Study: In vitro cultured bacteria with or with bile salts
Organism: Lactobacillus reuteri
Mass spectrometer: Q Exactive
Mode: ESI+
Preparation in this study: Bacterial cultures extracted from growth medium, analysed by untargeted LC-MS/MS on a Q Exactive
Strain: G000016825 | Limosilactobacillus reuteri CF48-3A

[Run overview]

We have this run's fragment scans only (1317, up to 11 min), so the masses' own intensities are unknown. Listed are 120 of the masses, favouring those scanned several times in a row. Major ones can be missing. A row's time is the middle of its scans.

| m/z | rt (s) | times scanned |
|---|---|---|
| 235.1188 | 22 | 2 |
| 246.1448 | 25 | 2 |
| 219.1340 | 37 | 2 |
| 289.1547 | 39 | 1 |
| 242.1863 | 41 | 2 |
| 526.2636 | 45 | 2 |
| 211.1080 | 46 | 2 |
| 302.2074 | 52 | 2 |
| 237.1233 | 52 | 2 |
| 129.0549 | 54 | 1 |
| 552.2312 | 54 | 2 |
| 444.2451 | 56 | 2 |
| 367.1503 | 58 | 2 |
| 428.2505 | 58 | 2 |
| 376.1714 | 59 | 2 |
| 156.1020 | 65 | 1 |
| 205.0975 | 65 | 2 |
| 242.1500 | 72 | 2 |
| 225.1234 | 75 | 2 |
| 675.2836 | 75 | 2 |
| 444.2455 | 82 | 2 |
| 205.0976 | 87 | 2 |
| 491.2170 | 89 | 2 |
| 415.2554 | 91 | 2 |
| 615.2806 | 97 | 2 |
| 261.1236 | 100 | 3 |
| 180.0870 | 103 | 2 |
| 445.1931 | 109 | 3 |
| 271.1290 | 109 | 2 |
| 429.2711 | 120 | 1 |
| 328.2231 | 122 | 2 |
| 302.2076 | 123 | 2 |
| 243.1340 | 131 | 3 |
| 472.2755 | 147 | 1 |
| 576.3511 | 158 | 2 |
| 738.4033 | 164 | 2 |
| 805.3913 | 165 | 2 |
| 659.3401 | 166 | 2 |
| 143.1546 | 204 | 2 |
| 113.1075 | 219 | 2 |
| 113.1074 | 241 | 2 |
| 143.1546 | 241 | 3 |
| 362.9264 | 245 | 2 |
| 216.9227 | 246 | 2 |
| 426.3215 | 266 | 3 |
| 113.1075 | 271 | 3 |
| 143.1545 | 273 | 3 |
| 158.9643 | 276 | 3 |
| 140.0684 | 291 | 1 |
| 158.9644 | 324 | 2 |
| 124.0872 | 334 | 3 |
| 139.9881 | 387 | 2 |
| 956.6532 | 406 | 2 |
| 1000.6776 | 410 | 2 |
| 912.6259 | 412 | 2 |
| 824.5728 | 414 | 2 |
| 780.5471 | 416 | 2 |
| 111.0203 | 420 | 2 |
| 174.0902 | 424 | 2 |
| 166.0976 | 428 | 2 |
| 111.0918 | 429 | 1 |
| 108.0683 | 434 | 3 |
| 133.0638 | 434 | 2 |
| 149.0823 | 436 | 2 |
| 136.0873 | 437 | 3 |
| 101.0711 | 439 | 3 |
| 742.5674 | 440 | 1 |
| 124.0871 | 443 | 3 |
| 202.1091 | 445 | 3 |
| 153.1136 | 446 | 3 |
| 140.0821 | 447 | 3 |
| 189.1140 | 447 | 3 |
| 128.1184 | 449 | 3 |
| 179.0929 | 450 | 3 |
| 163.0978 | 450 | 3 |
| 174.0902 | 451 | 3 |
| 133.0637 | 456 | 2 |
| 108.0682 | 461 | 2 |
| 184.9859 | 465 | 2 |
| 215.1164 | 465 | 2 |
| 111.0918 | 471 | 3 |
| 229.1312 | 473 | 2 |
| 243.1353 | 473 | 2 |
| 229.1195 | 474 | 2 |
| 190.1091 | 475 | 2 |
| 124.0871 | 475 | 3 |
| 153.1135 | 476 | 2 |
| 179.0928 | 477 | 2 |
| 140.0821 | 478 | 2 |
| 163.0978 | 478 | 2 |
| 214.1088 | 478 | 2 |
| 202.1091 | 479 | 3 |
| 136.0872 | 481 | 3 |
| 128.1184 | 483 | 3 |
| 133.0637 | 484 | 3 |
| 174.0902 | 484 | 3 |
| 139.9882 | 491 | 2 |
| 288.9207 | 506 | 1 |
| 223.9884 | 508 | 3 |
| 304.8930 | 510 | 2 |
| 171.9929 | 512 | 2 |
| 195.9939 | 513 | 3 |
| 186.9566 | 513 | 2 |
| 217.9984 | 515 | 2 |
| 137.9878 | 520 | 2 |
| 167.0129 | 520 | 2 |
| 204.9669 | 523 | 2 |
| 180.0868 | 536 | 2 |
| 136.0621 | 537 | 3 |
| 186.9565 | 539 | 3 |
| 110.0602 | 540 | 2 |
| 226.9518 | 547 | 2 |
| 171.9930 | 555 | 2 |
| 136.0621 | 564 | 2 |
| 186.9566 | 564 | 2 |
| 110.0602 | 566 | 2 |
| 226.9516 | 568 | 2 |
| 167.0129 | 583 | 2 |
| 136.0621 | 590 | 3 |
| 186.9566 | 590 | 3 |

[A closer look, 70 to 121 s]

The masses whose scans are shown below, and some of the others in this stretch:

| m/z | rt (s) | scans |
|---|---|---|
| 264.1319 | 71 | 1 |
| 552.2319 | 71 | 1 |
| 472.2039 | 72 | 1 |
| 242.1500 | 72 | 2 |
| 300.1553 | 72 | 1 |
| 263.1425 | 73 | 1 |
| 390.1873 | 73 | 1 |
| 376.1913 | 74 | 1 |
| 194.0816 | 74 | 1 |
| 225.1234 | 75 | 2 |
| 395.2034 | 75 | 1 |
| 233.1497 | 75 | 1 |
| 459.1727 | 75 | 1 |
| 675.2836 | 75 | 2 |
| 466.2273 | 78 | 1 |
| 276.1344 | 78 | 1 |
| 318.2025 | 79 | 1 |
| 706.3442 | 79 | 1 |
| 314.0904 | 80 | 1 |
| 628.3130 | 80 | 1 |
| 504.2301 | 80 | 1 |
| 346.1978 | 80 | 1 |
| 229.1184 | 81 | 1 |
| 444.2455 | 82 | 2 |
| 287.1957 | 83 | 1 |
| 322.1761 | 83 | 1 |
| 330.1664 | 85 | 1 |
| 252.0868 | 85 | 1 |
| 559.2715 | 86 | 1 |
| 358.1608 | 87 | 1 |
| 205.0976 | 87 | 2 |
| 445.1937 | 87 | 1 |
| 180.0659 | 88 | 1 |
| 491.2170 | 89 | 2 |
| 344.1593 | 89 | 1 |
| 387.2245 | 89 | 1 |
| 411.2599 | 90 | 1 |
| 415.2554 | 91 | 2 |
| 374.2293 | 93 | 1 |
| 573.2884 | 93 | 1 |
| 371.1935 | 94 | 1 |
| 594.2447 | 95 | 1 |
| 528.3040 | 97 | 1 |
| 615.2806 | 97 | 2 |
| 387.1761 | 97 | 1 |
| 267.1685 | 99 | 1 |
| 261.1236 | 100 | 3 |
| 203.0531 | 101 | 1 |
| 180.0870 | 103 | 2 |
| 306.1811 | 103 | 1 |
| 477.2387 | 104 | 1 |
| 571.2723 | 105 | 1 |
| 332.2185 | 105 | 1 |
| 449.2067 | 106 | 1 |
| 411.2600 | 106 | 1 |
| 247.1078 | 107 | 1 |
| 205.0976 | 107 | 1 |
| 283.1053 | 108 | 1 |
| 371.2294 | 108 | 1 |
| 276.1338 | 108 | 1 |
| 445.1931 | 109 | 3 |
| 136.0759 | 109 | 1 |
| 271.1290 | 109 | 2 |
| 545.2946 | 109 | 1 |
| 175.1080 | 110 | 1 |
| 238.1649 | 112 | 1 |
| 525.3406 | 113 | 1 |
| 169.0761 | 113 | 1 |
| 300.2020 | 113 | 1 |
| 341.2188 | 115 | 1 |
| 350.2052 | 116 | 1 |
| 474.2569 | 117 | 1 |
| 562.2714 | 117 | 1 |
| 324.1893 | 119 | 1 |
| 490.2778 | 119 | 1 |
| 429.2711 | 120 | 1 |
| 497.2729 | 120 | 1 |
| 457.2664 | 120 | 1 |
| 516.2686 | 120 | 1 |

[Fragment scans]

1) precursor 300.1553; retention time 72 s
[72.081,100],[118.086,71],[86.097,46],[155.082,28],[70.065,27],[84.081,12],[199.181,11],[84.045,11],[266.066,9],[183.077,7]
Composition C13H22N3O5+; not identified further. Possibly formed in the source.
Peak formulas, by exact mass:
- m/z 183.077 C8H11N2O3+
- m/z 155.082 C7H11N2O2+
- m/z 118.086 C5H12NO2+
- m/z 86.097 C5H12N+
- m/z 84.081 C5H10N+
- m/z 84.045 C4H6NO+
- m/z 72.081 C4H10N+
- m/z 70.065 C4H8N+

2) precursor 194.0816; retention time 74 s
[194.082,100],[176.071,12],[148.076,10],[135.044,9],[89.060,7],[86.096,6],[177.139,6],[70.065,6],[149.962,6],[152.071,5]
Tentative composition C10H12NO3+.
Peak formulas, by exact mass:
- m/z 194.082 precursor
- m/z 176.071 C10H10NO2+ (H2O lost)
- m/z 152.071 C8H10NO2+ (C2H2O lost)
- m/z 148.076 C9H10NO+ (CH2O2 lost)
- m/z 135.044 C8H7O2+ (C2H5NO lost)
- m/z 89.060 C4H9O2+
- m/z 70.065 C4H8N+

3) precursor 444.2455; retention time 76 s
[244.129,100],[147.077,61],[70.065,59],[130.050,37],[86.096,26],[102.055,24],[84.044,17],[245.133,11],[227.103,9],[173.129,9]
Ion C19H34N5O7+, likely [M+H]+ of C19H33N5O7; structure open.
Peak formulas, by exact mass:
- m/z 244.129 C10H18N3O4+
- m/z 227.103 C10H15N2O4+
- m/z 173.129 C8H17N2O2+
- m/z 147.077 C5H11N2O3+
- m/z 130.050 C5H8NO3+
- m/z 102.055 C4H8NO2+
- m/z 86.096 C5H12N+
- m/z 84.044 C4H6NO+
- m/z 70.065 C4H8N+

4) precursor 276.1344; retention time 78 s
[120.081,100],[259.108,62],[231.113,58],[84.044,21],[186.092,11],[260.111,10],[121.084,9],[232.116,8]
Composition C14H18N3O3+; not identified further.
Peak formulas, by exact mass:
- m/z 259.108 C14H15N2O3+ (NH3 lost)
- m/z 231.113 C13H15N2O2+ (CH3NO lost)
- m/z 186.092 C12H12NO+ (C2H6N2O2 lost)
- m/z 120.081 C8H10N+
- m/z 84.044 C4H6NO+

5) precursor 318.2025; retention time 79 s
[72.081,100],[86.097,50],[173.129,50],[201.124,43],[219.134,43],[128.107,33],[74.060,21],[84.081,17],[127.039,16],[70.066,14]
Ion C14H28N3O5+, likely [M+H]+ of C14H27N3O5; structure open.
Peak formulas, by exact mass:
- m/z 219.134 C9H19N2O4+ (C5H9NO lost)
- m/z 201.124 C9H17N2O3+
- m/z 173.129 C8H17N2O2+
- m/z 128.107 C7H14NO+
- m/z 127.039 C6H7O3+
- m/z 86.097 C5H12N+
- m/z 84.081 C5H10N+
- m/z 74.060 C3H8NO+
- m/z 72.081 C4H10N+
- m/z 70.066 C4H8N+
Candidates for C14H27N3O5 [M+H]+, with the chance of each:
- 49% Val-Thr-Val, CC(C)C(N)C(=O)NC(C(=O)NC(C(=O)O)C(C)C)C(C)O
- 51% other

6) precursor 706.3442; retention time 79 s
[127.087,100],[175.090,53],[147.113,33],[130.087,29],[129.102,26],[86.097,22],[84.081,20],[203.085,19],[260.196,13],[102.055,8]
Ion C29H52N7O11S+, likely [M+H]+ of C29H51N7O11S; structure open.
Peak formulas, by exact mass:
- m/z 260.196 C12H26N3O3+
- m/z 175.090 C7H15N2OS+
- m/z 147.113 C6H15N2O2+
- m/z 130.087 C6H12NO2+
- m/z 129.102 C6H13N2O+
- m/z 127.087 C6H11N2O+
- m/z 102.055 C4H8NO2+
- m/z 86.097 C5H12N+
- m/z 84.081 C5H10N+

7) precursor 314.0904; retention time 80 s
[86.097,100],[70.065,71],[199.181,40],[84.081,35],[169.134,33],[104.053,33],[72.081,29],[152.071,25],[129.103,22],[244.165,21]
Composition C14H17KN3O3+; not identified further. Class: Carboxylic acids and derivatives. Another ion of the same compound would help confirm this.
Peak formulas, by exact mass:
- m/z 152.071 C8H10NO2+
- m/z 129.103 C6H13N2O+
- m/z 86.097 C5H12N+
- m/z 84.081 C5H10N+
- m/z 72.081 C4H10N+
- m/z 70.065 C4H8N+

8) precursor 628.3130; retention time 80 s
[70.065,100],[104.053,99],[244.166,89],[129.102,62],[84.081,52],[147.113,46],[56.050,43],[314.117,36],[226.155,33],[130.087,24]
Composition C27H46N7O8S+; not identified further. Class: Polypeptides.
Peak formulas, by exact mass:
- m/z 244.166 C11H22N3O3+
- m/z 226.155 C11H20N3O2+
- m/z 147.113 C6H15N2O2+
- m/z 130.087 C6H12NO2+
- m/z 129.102 C6H13N2O+
- m/z 104.053 C4H10NS+
- m/z 84.081 C5H10N+
- m/z 70.065 C4H8N+
- m/z 56.050 C3H6N+

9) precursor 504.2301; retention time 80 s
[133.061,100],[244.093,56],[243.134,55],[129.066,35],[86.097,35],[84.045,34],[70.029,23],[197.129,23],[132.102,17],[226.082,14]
Ion C20H34N5O10+, likely [M+H]+ of C20H33N5O10; structure open.
Peak formulas, by exact mass:
- m/z 244.093 C9H14N3O5+
- m/z 243.134 C11H19N2O4+
- m/z 226.082 C9H12N3O4+
- m/z 197.129 C10H17N2O2+
- m/z 133.061 C4H9N2O3+
- m/z 132.102 C6H14NO2+
- m/z 129.066 C5H9N2O2+
- m/z 86.097 C5H12N+
- m/z 84.045 C4H6NO+
- m/z 70.029 C3H4NO+

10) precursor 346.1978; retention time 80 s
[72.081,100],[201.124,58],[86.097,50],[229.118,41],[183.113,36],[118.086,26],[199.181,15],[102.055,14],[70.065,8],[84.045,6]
Ion C15H28N3O6+, likely [M+H]+ of C15H27N3O6; structure open.
Peak formulas, by exact mass:
- m/z 229.118 C10H17N2O4+
- m/z 201.124 C9H17N2O3+
- m/z 199.181 C11H23N2O+
- m/z 183.113 C9H15N2O2+
- m/z 118.086 C5H12NO2+
- m/z 102.055 C4H8NO2+
- m/z 86.097 C5H12N+
- m/z 84.045 C4H6NO+
- m/z 72.081 C4H10N+
- m/z 70.065 C4H8N+

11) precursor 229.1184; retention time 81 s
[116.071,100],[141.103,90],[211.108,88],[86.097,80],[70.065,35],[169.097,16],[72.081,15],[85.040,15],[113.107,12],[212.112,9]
Composition C10H17N2O4+; not identified further. Class: Carboxylic acids and derivatives.
Peak formulas, by exact mass:
- m/z 211.108 C10H15N2O3+ (H2O lost)
- m/z 169.097 C8H13N2O2+ (C2H4O2 lost)
- m/z 141.103 C7H13N2O+ (C3H4O3 lost)
- m/z 116.071 C5H10NO2+
- m/z 113.107 C6H13N2+
- m/z 86.097 C5H12N+
- m/z 85.040 C3H5N2O+
- m/z 72.081 C4H10N+
- m/z 70.065 C4H8N+

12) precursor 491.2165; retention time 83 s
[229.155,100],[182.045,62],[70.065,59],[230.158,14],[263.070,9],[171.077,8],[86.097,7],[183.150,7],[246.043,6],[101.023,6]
Composition C20H35N4O8S+; not identified further. Class: Polypeptides.
Peak formulas, by exact mass:
- m/z 246.043 C9H12NO5S+
- m/z 229.155 C11H21N2O3+
- m/z 183.150 C10H19N2O+
- m/z 182.045 C8H8NO4+
- m/z 171.077 C7H11N2O3+
- m/z 101.023 C4H5O3+
- m/z 86.097 C5H12N+
- m/z 70.065 C4H8N+

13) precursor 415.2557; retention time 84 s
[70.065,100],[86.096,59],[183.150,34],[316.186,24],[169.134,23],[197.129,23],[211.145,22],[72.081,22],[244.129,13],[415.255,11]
Ion C19H35N4O6+, likely [M+H]+ of C19H34N4O6; structure open. Class: Polypeptides.
Peak formulas, by exact mass:
- m/z 415.255 precursor
- m/z 316.186 C14H26N3O5+ (C5H9NO lost)
- m/z 244.129 C10H18N3O4+
- m/z 211.145 C11H19N2O2+
- m/z 197.129 C10H17N2O2+
- m/z 183.150 C10H19N2O+
- m/z 169.134 C9H17N2O+
- m/z 86.096 C5H12N+
- m/z 72.081 C4H10N+
- m/z 70.065 C4H8N+
Candidates for C19H34N4O6 [M+H]+, with the chance of each:
- 8% CC(C)CC(NC(=O)C1CCCN1C(=O)C(N)C(C)C)C(=O)NC(CO)C(=O)O (in silico)
- 6% CCC(C)C(NC(=O)C1CCCN1C(=O)C(N)C(C)C)C(=O)NC(CO)C(=O)O (in silico)
- 86% other

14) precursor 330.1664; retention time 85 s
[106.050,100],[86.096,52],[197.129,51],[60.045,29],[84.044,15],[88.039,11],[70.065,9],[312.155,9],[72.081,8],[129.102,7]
Composition C14H24N3O6+; not identified further. Class: Carboxylic acids and derivatives.
Peak formulas, by exact mass:
- m/z 312.155 C14H22N3O5+ (H2O lost)
- m/z 197.129 C10H17N2O2+
- m/z 129.102 C6H13N2O+
- m/z 106.050 C3H8NO3+
- m/z 88.039 C3H6NO2+
- m/z 86.096 C5H12N+
- m/z 84.044 C4H6NO+
- m/z 72.081 C4H10N+
- m/z 70.065 C4H8N+
- m/z 60.045 C2H6NO+
Candidates, with the chance of each:
- 12% Glu-Leu-Ser, CC(C)CC(NC(=O)C(N)CCC(=O)O)C(=O)NC(CO)C(=O)O as [M+H-H2O]+
- 7% CC(C)CC(NC(=O)C1CCC(=O)N1)C(=O)NC(CO)C(=O)O as [M+H]+ (in silico)
- 4% Glu-Ile-Ser, CCC(C)C(NC(=O)C(N)CCC(=O)O)C(=O)NC(CO)C(=O)O as [M+H-H2O]+
- 77% other

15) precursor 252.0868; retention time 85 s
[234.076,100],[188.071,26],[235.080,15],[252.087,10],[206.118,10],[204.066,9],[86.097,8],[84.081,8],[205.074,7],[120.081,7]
Ion C12H14NO5+, likely [M+H]+ of C12H13NO5; structure open.
Peak formulas, by exact mass:
- m/z 252.087 precursor
- m/z 234.076 C12H12NO4+ (H2O lost)
- m/z 204.066 C11H10NO3+ (CH4O2 lost)
- m/z 188.071 C11H10NO2+ (CH2O2 + H2O lost)
- m/z 120.081 C8H10N+
- m/z 84.081 C5H10N+
Candidates for C12H13NO5 [M+H]+, with the chance of each:
- 10% 2,3-bis(hydroxymethyl)-5-methoxy-1-methylindole-4,7-dione, COC1=CC(=O)c2c(c(CO)c(CO)n2C)C1=O
- 4% 2-(1,3-benzoxazol-2-yl)-5-(hydroxymethyl)oxolane-3,4-diol, OCC1OC(c2nc3ccccc3o2)C(O)C1O
- 86% other

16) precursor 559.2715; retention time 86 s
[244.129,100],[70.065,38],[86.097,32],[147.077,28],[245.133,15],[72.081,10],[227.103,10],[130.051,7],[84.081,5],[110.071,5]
Ion C23H39N6O10+, likely [M+H]+ of C23H38N6O10; structure open. Class: Polypeptides.
Peak formulas, by exact mass:
- m/z 244.129 C10H18N3O4+
- m/z 227.103 C10H15N2O4+
- m/z 147.077 C5H11N2O3+
- m/z 130.051 C5H8NO3+
- m/z 110.071 C5H8N3+
- m/z 86.097 C5H12N+
- m/z 84.081 C5H10N+
- m/z 72.081 C4H10N+
- m/z 70.065 C4H8N+

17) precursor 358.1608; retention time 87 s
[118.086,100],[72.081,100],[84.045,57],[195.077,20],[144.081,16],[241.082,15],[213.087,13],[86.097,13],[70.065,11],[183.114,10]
Composition C15H24N3O7+; not identified further.
Peak formulas, by exact mass:
- m/z 241.082 C10H13N2O5+
- m/z 213.087 C9H13N2O4+
- m/z 195.077 C9H11N2O3+
- m/z 183.114 C9H15N2O2+
- m/z 144.081 C10H10N+
- m/z 118.086 C5H12NO2+
- m/z 86.097 C5H12N+
- m/z 84.045 C4H6NO+
- m/z 72.081 C4H10N+
- m/z 70.065 C4H8N+

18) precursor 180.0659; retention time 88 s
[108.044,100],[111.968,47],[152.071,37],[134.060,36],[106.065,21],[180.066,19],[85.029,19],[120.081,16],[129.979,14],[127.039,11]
Composition C9H10NO3+; not identified further.
Peak formulas, by exact mass:
- m/z 180.066 precursor
- m/z 152.071 C8H10NO2+ (CO lost)
- m/z 134.060 C8H8NO+ (CH2O2 lost)
- m/z 127.039 C6H7O3+ (C3H3N lost)
- m/z 108.044 C6H6NO+ (C3H4O2 lost)
- m/z 106.065 C7H8N+ (C2H2O3 lost)
- m/z 85.029 C4H5O2+ (C5H5NO lost)
Candidates, with the chance of each:
- 9% 2-[2-formyl-5-(hydroxymethyl)pyrrol-1-yl]propanoic acid, CC(C(=O)O)n1c(C=O)ccc1CO as [M+H-H2O]+ (in silico)
- 8% CC1C(=O)OCc2ccc(C=O)n21 as [M+H]+
- 83% other

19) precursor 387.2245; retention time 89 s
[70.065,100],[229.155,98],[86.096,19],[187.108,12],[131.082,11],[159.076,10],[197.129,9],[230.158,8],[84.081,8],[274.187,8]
Ion C17H31N4O6+, likely [M+H]+ of C17H30N4O6; structure open. Class: Polypeptides.
Peak formulas, by exact mass:
- m/z 229.155 C11H21N2O3+
- m/z 197.129 C10H17N2O2+
- m/z 187.108 C8H15N2O3+
- m/z 159.076 C6H11N2O3+
- m/z 131.082 C5H11N2O2+
- m/z 86.096 C5H12N+
- m/z 84.081 C5H10N+
- m/z 70.065 C4H8N+

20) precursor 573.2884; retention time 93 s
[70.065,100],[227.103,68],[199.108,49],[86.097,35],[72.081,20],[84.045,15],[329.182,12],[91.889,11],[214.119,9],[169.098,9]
Ion C24H41N6O10+, likely [M+H]+ of C24H40N6O10; structure open. Class: Polypeptides.
Peak formulas, by exact mass:
- m/z 329.182 C14H25N4O5+
- m/z 227.103 C10H15N2O4+
- m/z 214.119 C9H16N3O3+
- m/z 199.108 C9H15N2O3+
- m/z 169.098 C8H13N2O2+
- m/z 86.097 C5H12N+
- m/z 84.045 C4H6NO+
- m/z 72.081 C4H10N+
- m/z 70.065 C4H8N+
Candidates for C24H40N6O10 [M+H]+, with the chance of each:
- 9% CC(C)CC(NC(=O)C(CCC(=O)O)NC(=O)C1CCCN1)C(=O)NC(CC(N)=O)C(=O)NC(C(=O)O)C(C)O (in silico)
- 3% CCC(C)C(NC(=O)C(CCC(=O)O)NC(=O)C1CCCN1)C(=O)NC(CC(N)=O)C(=O)NC(C(=O)O)C(C)O (in silico)
- 88% other

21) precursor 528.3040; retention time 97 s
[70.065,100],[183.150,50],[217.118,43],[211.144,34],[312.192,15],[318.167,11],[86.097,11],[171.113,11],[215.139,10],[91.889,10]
Ion C24H42N5O8+, likely [M+H]+ of C24H41N5O8; structure open. Class: Polypeptides.
Peak formulas, by exact mass:
- m/z 318.167 C13H24N3O6+
- m/z 312.192 C15H26N3O4+
- m/z 217.118 C9H17N2O4+
- m/z 215.139 C10H19N2O3+
- m/z 211.144 C11H19N2O2+
- m/z 183.150 C10H19N2O+
- m/z 171.113 C8H15N2O2+
- m/z 86.097 C5H12N+
- m/z 70.065 C4H8N+
Candidates for C24H41N5O8 [M+H]+, with the chance of each:
- 7% CCC(C)C(NC(=O)C1CCCN1)C(=O)NC(C(=O)N1CCCC1C(=O)NC(C(=O)O)C(C)O)C(C)O (in silico)
- 3% CC(C)CC(NC(=O)C1CCCN1)C(=O)NC(C(=O)N1CCCC1C(=O)NC(C(=O)O)C(C)O)C(C)O (in silico)
- 90% other

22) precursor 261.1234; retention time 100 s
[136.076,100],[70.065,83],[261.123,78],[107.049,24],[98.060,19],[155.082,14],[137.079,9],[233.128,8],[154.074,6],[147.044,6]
Level 2: cyclo(tyrosyl-prolyl) | C14H16N2O3 | [M+H]+ | O=C1C(Cc2ccc(O)cc2)N=C(O)C2CCCN12. Belongs to Carboxylic acids and derivatives.
Peak formulas, by exact mass:
- m/z 261.123 precursor
- m/z 233.128 C13H17N2O2+ (CO lost)
- m/z 155.082 C7H11N2O2+ (piece *C1N=C(O)C2CCCN2C1=O)
- m/z 147.044 C9H7O2+
- m/z 136.076 C8H10NO+ tyrosine immonium
- m/z 107.049 C7H7O+ hydroxybenzyl
- m/z 98.060 C5H8NO+
- m/z 70.065 C4H8N+ pyrrolinium (proline/pyrrolidine immonium)

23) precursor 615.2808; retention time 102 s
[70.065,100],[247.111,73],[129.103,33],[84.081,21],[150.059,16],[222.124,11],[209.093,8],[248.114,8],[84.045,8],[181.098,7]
Ion C26H43N6O9S+, likely [M+H]+ of C26H42N6O9S; structure open. Class: Polypeptides.
Peak formulas, by exact mass:
- m/z 222.124 C11H16N3O2+
- m/z 209.093 C10H13N2O3+
- m/z 181.098 C9H13N2O2+
- m/z 150.059 C5H12NO2S+
- m/z 129.103 C6H13N2O+
- m/z 84.081 C5H10N+
- m/z 84.045 C4H6NO+
- m/z 70.065 C4H8N+
Candidates for C26H42N6O9S [M+H]+, with the chance of each:
- 21% CSCCC(NC(=O)C1CCCN1C(=O)C(CCC(=O)O)NC(=O)C(CCCCN)NC(=O)C1CCC(=O)N1)C(=O)O (in silico)
- 79% other

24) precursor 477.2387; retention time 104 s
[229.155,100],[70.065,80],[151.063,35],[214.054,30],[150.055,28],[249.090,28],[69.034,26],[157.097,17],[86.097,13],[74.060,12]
Composition C20H37N4O7S+; not identified further.
Peak formulas, by exact mass:
- m/z 249.090 C9H17N2O4S+
- m/z 229.155 C11H21N2O3+
- m/z 214.054 C9H12NO3S+
- m/z 157.097 C7H13N2O2+
- m/z 151.063 C8H9NO2+•
- m/z 150.055 C8H8NO2+
- m/z 86.097 C5H12N+
- m/z 74.060 C3H8NO+
- m/z 70.065 C4H8N+
- m/z 69.034 C4H5O+

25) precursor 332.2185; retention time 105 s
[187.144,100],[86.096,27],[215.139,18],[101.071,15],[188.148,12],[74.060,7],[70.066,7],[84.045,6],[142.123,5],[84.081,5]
Ion C15H30N3O5+, likely [M+H]+ of C15H29N3O5; structure open. Class: Carboxylic acids and derivatives.
Peak formulas, by exact mass:
- m/z 215.139 C10H19N2O3+
- m/z 187.144 C9H19N2O2+
- m/z 142.123 C8H16NO+
- m/z 101.071 C4H9N2O+
- m/z 86.096 C5H12N+
- m/z 84.081 C5H10N+
- m/z 84.045 C4H6NO+
- m/z 74.060 C3H8NO+
- m/z 70.066 C4H8N+
Candidates for C15H29N3O5 [M+H]+, with the chance of each:
- 16% Thr-Leu-Val, CC(C)CC(NC(=O)C(N)C(C)O)C(=O)NC(C(=O)O)C(C)C
- 11% Thr-Ile-Val, CCC(C)C(NC(=O)C(N)C(C)O)C(=O)NC(C(=O)O)C(C)C
- 73% other

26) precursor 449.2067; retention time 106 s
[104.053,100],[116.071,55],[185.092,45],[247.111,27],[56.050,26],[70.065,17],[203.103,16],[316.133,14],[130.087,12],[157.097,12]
Tentatively CSCCC(NC(=O)C(NC(=O)C(N)C(C)O)C(C)O)C(=O)N1CCCC1C(=O)O or a related isomer (C18H32N4O7S, [M+H]+). Class: Carboxylic acids and derivatives.
Peak formulas, by exact mass:
- m/z 316.133 C13H22N3O4S+
- m/z 247.111 C10H19N2O3S+
- m/z 203.103 C8H15N2O4+
- m/z 185.092 C8H13N2O3+
- m/z 157.097 C7H13N2O2+
- m/z 130.087 C6H12NO2+
- m/z 116.071 C5H10NO2+
- m/z 104.053 C4H10NS+
- m/z 70.065 C4H8N+
- m/z 56.050 C3H6N+

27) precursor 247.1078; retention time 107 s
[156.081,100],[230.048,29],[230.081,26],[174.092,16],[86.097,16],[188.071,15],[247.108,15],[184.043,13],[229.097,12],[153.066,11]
Composition C13H15N2O3+; not identified further.
Peak formulas, by exact mass:
- m/z 247.108 precursor
- m/z 230.081 C13H12NO3+ (NH3 lost)
- m/z 229.097 C13H13N2O2+ (H2O lost)
- m/z 188.071 C11H10NO2+ (C2H5NO lost)
- m/z 174.092 C11H12NO+ (C2H3NO2 lost)
- m/z 156.081 C11H10N+ (C2H5NO3 lost)
- m/z 153.066 C7H9N2O2+ (C6H6O lost)

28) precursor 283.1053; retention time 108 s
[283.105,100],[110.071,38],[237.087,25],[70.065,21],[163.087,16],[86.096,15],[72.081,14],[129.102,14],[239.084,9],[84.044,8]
Composition C14H16N2NaO3+; not identified further. Another ion of the same compound would help confirm this.

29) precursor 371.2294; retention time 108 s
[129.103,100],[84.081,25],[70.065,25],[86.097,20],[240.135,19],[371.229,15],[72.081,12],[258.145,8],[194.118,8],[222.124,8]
Composition C17H31N4O5+; not identified further.
Peak formulas, by exact mass:
- m/z 371.229 precursor
- m/z 258.145 C11H20N3O4+
- m/z 240.135 C11H18N3O3+
- m/z 222.124 C11H16N3O2+
- m/z 194.118 C11H16NO2+
- m/z 129.103 C6H13N2O+
- m/z 86.097 C5H12N+
- m/z 84.081 C5H10N+
- m/z 72.081 C4H10N+
- m/z 70.065 C4H8N+
Candidates, with the chance of each:
- 6% Glu-Lys-Leu, CC(C)CC(NC(=O)C(CCCCN)NC(=O)C(N)CCC(=O)O)C(=O)O as [M+H-H2O]+
- 4% CC(C)CC(NC(=O)C(CCCCN)NC(=O)C1CCC(=O)N1)C(=O)O as [M+H]+ (in silico)
- 4% Glu-Lys-Ile, CCC(C)C(NC(=O)C(CCCCN)NC(=O)C(N)CCC(=O)O)C(=O)O as [M+H-H2O]+
- 86% other

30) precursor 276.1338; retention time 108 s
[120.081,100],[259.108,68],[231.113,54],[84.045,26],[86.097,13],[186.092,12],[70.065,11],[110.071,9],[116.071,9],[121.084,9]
Composition C14H18N3O3+; not identified further. Class: Carboxylic acids and derivatives.
Peak formulas, by exact mass:
- m/z 259.108 C14H15N2O3+ (NH3 lost)
- m/z 231.113 C13H15N2O2+ (CH3NO lost)
- m/z 186.092 C12H12NO+ (C2H6N2O2 lost)
- m/z 120.081 C8H10N+
- m/z 116.071 C5H10NO2+
- m/z 110.071 C5H8N3+
- m/z 86.097 C5H12N+
- m/z 84.045 C4H6NO+
- m/z 70.065 C4H8N+

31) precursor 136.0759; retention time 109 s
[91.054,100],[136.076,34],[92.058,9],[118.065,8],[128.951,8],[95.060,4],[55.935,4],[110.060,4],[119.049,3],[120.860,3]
Composition C8H10NO+; not identified further. Class: Benzene and substituted derivatives. Possibly formed in the source.
Peak formulas, by exact mass:
- m/z 136.076 precursor
- m/z 118.065 C8H8N+ (H2O lost)
- m/z 91.054 C7H7+ (CH3NO lost)

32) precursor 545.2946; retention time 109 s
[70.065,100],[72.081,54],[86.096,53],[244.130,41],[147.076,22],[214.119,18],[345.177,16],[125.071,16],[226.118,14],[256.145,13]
Tentative composition C23H41N6O9+.
Peak formulas, by exact mass:
- m/z 345.177 C14H25N4O6+
- m/z 256.145 C15H18N3O+
- m/z 244.130 C10H18N3O4+
- m/z 226.118 C10H16N3O3+
- m/z 214.119 C9H16N3O3+
- m/z 147.076 C5H11N2O3+
- m/z 125.071 C6H9N2O+
- m/z 86.096 C5H12N+
- m/z 72.081 C4H10N+
- m/z 70.065 C4H8N+

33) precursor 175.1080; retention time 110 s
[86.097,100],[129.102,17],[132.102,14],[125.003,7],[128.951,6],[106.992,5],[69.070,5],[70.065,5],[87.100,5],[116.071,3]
Tentatively 2-(carbamoylamino)-3-methylpentanoic acid, CCC(C)C(NC(N)=O)C(=O)O or a related isomer (C7H14N2O3, [M+H]+). Class: Carboxylic acids and derivatives.
Peak formulas, by exact mass:
- m/z 132.102 C6H14NO2+ (HNCO lost)
- m/z 129.102 C6H13N2O+ (CH2O2 lost)
- m/z 86.097 C5H12N+ (C2H3NO3 lost)
- m/z 70.065 C4H8N+
- m/z 69.070 C5H9+
Candidates for C7H14N2O3 [M+H]+, with the chance of each:
- 40% 2-(carbamoylamino)-3-methylpentanoic acid, CCC(C)C(NC(N)=O)C(=O)O
- 4% CC(C)CC(NC(N)=O)C(=O)O
- 56% other

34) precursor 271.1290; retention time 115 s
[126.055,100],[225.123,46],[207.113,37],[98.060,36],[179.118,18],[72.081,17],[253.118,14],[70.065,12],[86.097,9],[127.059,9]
Ion C12H19N2O5+, likely [M+H]+ of C12H18N2O5; structure open.
Peak formulas, by exact mass:
- m/z 253.118 C12H17N2O4+ (H2O lost)
- m/z 225.123 C11H17N2O3+ (CH2O2 lost)
- m/z 207.113 C11H15N2O2+ (CH2O2 + H2O lost)
- m/z 179.118 C10H15N2O+ (C2H4O4 lost)
- m/z 126.055 C6H8NO2+
- m/z 98.060 C5H8NO+
- m/z 86.097 C5H12N+
- m/z 72.081 C4H10N+
- m/z 70.065 C4H8N+
Candidates for C12H18N2O5 [M+H]+, with the chance of each:
- 17% CC(C)C(NC(=O)C1CCCC(C(=O)O)=N1)C(=O)O (in silico)
- 83% other

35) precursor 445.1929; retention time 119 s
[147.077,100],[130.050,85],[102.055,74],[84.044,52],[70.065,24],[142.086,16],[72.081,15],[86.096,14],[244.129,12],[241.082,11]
Tentative composition C18H29N4O9+.
Peak formulas, by exact mass:
- m/z 244.129 C10H18N3O4+
- m/z 241.082 C10H13N2O5+
- m/z 147.077 C5H11N2O3+
- m/z 142.086 C7H12NO2+
- m/z 130.050 C5H8NO3+
- m/z 102.055 C4H8NO2+
- m/z 86.096 C5H12N+
- m/z 84.044 C4H6NO+
- m/z 72.081 C4H10N+
- m/z 70.065 C4H8N+

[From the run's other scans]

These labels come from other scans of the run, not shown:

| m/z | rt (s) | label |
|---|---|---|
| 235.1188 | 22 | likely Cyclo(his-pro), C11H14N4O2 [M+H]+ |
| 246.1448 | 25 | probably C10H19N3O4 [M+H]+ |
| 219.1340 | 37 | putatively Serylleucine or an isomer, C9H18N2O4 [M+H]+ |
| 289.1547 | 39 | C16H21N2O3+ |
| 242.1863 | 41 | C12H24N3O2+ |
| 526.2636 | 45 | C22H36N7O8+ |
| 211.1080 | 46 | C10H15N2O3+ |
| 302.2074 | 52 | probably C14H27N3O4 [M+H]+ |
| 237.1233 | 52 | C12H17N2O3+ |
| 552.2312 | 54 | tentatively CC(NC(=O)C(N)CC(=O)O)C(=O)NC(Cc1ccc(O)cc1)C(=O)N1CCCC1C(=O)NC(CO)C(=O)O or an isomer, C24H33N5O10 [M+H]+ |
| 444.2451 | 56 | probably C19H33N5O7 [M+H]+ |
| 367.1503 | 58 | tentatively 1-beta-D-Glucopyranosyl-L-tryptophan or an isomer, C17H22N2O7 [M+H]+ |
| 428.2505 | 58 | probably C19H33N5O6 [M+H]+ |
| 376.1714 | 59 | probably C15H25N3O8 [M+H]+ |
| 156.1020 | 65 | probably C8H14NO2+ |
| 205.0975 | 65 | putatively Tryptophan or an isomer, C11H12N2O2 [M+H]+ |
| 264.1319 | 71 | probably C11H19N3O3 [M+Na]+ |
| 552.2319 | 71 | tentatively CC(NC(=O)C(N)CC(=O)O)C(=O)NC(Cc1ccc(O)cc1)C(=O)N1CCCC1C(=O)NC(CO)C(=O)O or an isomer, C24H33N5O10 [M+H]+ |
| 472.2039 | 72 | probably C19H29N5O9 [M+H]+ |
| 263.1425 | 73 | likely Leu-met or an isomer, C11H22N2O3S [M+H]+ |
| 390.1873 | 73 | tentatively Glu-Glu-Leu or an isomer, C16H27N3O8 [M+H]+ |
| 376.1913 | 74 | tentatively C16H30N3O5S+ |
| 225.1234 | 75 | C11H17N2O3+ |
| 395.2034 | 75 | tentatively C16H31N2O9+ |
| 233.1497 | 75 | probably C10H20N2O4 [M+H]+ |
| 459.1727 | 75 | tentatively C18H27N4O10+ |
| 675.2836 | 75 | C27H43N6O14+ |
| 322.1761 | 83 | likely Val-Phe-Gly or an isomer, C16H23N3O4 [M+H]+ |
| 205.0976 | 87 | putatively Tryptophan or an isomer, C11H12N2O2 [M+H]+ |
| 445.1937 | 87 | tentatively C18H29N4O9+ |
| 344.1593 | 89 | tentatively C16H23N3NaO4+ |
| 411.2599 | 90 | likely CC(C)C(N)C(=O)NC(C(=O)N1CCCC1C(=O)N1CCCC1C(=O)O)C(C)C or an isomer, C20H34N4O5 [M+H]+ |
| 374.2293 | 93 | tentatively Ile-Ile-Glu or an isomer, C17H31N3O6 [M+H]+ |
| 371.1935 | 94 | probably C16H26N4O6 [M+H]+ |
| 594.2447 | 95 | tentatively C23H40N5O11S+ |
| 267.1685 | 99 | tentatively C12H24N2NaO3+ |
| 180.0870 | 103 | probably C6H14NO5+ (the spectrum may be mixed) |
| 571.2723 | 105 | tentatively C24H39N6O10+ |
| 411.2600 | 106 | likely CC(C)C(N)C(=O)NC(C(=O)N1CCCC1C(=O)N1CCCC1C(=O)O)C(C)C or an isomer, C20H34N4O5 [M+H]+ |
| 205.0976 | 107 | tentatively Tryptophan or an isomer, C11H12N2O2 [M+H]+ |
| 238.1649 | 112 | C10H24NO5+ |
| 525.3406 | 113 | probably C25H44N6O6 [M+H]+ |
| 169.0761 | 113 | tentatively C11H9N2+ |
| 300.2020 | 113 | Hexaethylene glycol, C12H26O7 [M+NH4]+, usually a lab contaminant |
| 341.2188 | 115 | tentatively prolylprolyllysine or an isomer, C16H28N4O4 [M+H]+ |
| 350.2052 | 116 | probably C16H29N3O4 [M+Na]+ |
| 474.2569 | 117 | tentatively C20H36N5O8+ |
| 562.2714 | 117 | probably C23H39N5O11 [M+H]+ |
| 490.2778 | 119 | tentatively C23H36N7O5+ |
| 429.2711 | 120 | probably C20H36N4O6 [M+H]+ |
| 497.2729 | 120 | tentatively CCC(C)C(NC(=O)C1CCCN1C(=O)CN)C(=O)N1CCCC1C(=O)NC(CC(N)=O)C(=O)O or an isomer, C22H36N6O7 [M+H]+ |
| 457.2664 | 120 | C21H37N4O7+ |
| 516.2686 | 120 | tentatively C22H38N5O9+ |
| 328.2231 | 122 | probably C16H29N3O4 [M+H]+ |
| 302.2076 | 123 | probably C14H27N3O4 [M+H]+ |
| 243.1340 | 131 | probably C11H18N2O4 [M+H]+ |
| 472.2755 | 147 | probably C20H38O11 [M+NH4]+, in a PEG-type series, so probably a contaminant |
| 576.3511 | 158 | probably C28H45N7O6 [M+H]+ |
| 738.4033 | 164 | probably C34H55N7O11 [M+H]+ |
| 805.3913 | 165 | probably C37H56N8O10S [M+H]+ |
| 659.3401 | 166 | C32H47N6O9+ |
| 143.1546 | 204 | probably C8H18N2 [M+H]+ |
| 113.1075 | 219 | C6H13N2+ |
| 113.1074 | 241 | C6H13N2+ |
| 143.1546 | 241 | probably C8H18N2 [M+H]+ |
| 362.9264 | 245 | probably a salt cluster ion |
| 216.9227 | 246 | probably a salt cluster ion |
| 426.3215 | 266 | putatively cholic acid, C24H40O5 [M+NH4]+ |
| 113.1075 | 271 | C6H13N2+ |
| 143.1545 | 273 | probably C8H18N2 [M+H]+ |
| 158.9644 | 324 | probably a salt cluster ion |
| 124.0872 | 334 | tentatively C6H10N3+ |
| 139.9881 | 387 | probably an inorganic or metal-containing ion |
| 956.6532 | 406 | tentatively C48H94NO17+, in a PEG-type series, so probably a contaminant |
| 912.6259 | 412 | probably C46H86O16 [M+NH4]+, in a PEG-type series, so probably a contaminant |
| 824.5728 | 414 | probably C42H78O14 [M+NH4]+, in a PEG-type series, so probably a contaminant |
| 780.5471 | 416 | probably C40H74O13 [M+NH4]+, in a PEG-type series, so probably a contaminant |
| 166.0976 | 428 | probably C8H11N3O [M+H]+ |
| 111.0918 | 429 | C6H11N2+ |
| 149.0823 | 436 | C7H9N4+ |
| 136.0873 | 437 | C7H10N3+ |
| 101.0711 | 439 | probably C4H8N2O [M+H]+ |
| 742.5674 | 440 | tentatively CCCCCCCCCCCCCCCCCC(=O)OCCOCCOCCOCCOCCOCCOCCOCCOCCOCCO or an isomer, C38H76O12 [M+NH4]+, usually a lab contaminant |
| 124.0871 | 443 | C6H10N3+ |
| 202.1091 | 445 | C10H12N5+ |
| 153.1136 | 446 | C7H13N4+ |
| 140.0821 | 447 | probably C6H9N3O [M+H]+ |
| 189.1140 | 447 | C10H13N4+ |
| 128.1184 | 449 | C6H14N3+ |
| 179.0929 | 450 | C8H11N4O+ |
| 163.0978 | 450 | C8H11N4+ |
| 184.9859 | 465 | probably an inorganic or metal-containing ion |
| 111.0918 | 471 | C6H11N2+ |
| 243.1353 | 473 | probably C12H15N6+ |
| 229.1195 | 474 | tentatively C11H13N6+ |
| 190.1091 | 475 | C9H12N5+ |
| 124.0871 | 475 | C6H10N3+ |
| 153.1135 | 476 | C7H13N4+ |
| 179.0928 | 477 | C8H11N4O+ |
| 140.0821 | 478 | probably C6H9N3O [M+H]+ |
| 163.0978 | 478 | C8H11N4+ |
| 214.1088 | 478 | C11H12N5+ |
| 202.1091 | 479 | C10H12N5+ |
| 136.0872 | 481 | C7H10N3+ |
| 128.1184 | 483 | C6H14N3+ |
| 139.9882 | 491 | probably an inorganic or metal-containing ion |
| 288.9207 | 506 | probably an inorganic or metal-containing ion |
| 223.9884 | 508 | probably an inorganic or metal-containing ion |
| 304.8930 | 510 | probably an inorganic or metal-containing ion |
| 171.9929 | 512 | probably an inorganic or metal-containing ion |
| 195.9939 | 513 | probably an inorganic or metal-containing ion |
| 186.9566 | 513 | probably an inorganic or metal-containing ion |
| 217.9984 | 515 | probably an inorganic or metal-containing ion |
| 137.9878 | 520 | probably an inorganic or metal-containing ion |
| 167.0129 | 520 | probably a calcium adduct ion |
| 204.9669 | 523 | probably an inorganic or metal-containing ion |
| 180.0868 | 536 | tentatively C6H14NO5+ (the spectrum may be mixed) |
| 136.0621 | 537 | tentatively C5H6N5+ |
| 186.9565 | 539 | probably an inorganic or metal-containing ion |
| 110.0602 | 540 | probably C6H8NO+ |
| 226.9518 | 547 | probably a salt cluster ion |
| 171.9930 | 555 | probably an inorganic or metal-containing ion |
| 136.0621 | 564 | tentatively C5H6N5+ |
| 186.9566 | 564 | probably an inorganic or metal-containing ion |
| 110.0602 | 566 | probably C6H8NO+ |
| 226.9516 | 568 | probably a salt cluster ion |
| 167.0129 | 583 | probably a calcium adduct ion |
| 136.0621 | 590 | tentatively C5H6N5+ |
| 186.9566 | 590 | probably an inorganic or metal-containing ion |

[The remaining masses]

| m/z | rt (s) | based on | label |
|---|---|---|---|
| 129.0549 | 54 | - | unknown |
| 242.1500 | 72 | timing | probably [M+H]+ of the molecule that gives 264.1319 (C11H19N3O3) |
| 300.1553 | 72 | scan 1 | C13H22N3O5+ |
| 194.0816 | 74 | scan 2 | tentatively C10H12NO3+ |
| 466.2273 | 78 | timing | probably [M+Na]+ of the molecule that gives 444.2455 (C19H33N5O7) |
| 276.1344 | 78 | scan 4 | C14H18N3O3+ |
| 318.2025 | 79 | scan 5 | probably C14H27N3O5 [M+H]+ |
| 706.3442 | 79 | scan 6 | probably C29H51N7O11S [M+H]+ |
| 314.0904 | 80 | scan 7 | probably C14H17KN3O3+ |
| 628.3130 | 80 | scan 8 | C27H46N7O8S+ |
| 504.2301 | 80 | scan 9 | probably C20H33N5O10 [M+H]+ |
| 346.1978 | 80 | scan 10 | probably C15H27N3O6 [M+H]+ |
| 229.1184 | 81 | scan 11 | C10H17N2O4+ |
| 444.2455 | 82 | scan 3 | probably C19H33N5O7 [M+H]+ |
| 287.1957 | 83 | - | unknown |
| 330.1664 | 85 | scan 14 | C14H24N3O6+ |
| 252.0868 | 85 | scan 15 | probably C12H13NO5 [M+H]+ |
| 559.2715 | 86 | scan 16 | probably C23H38N6O10 [M+H]+ |
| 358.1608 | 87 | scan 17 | C15H24N3O7+ |
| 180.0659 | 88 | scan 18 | C9H10NO3+ |
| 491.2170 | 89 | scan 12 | C20H35N4O8S+ |
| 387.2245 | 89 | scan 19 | probably C17H30N4O6 [M+H]+ |
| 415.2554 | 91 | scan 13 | probably C19H34N4O6 [M+H]+ |
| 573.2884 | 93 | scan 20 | probably C24H40N6O10 [M+H]+ |
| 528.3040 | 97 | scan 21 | probably C24H41N5O8 [M+H]+ |
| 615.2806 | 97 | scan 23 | probably C26H42N6O9S [M+H]+ |
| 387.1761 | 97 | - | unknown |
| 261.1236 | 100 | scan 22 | putatively cyclo(tyrosyl-prolyl), C14H16N2O3 [M+H]+ |
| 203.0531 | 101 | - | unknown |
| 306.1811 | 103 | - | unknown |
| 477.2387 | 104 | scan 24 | C20H37N4O7S+ |
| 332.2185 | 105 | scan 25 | probably C15H29N3O5 [M+H]+ |
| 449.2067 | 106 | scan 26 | tentatively CSCCC(NC(=O)C(NC(=O)C(N)C(C)O)C(C)O)C(=O)N1CCCC1C(=O)O or an isomer, C18H32N4O7S [M+H]+ |
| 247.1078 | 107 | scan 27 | C13H15N2O3+ |
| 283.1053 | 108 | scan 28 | probably C14H16N2NaO3+ |
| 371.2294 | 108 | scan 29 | C17H31N4O5+ |
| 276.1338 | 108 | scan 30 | C14H18N3O3+ |
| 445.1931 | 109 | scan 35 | tentatively C18H29N4O9+ |
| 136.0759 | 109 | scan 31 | C8H10NO+ |
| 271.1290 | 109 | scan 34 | probably C12H18N2O5 [M+H]+ |
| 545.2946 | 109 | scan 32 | tentatively C23H41N6O9+ |
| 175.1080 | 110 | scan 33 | tentatively 2-(carbamoylamino)-3-methylpentanoic acid or an isomer, C7H14N2O3 [M+H]+ |
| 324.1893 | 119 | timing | probably [M+Na]+ of the molecule that gives 302.2076 (C14H27N3O4) |
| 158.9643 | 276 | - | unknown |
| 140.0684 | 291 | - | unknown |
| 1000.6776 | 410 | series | likely an ethoxylated polymer, in a series 44.026 Da apart in neutral mass |
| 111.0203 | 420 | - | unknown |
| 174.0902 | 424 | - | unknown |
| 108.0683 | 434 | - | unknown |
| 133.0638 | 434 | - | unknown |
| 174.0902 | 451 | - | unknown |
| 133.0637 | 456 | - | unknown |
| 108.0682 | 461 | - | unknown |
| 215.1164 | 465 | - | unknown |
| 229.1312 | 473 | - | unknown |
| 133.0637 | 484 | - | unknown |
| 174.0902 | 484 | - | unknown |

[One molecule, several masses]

- At 71 s, 2 masses probably come from one molecule, C11H19N3O3: 264.1319 [M+Na]+ and 242.1500 [M+H]+.
- At 82 s, 2 masses probably come from one molecule, C19H33N5O7: 444.2455 [M+H]+ and 466.2273 [M+Na]+.
- At 123 s, 2 masses probably come from one molecule, C14H27N3O4: 302.2076 [M+H]+ and 324.1893 [M+Na]+.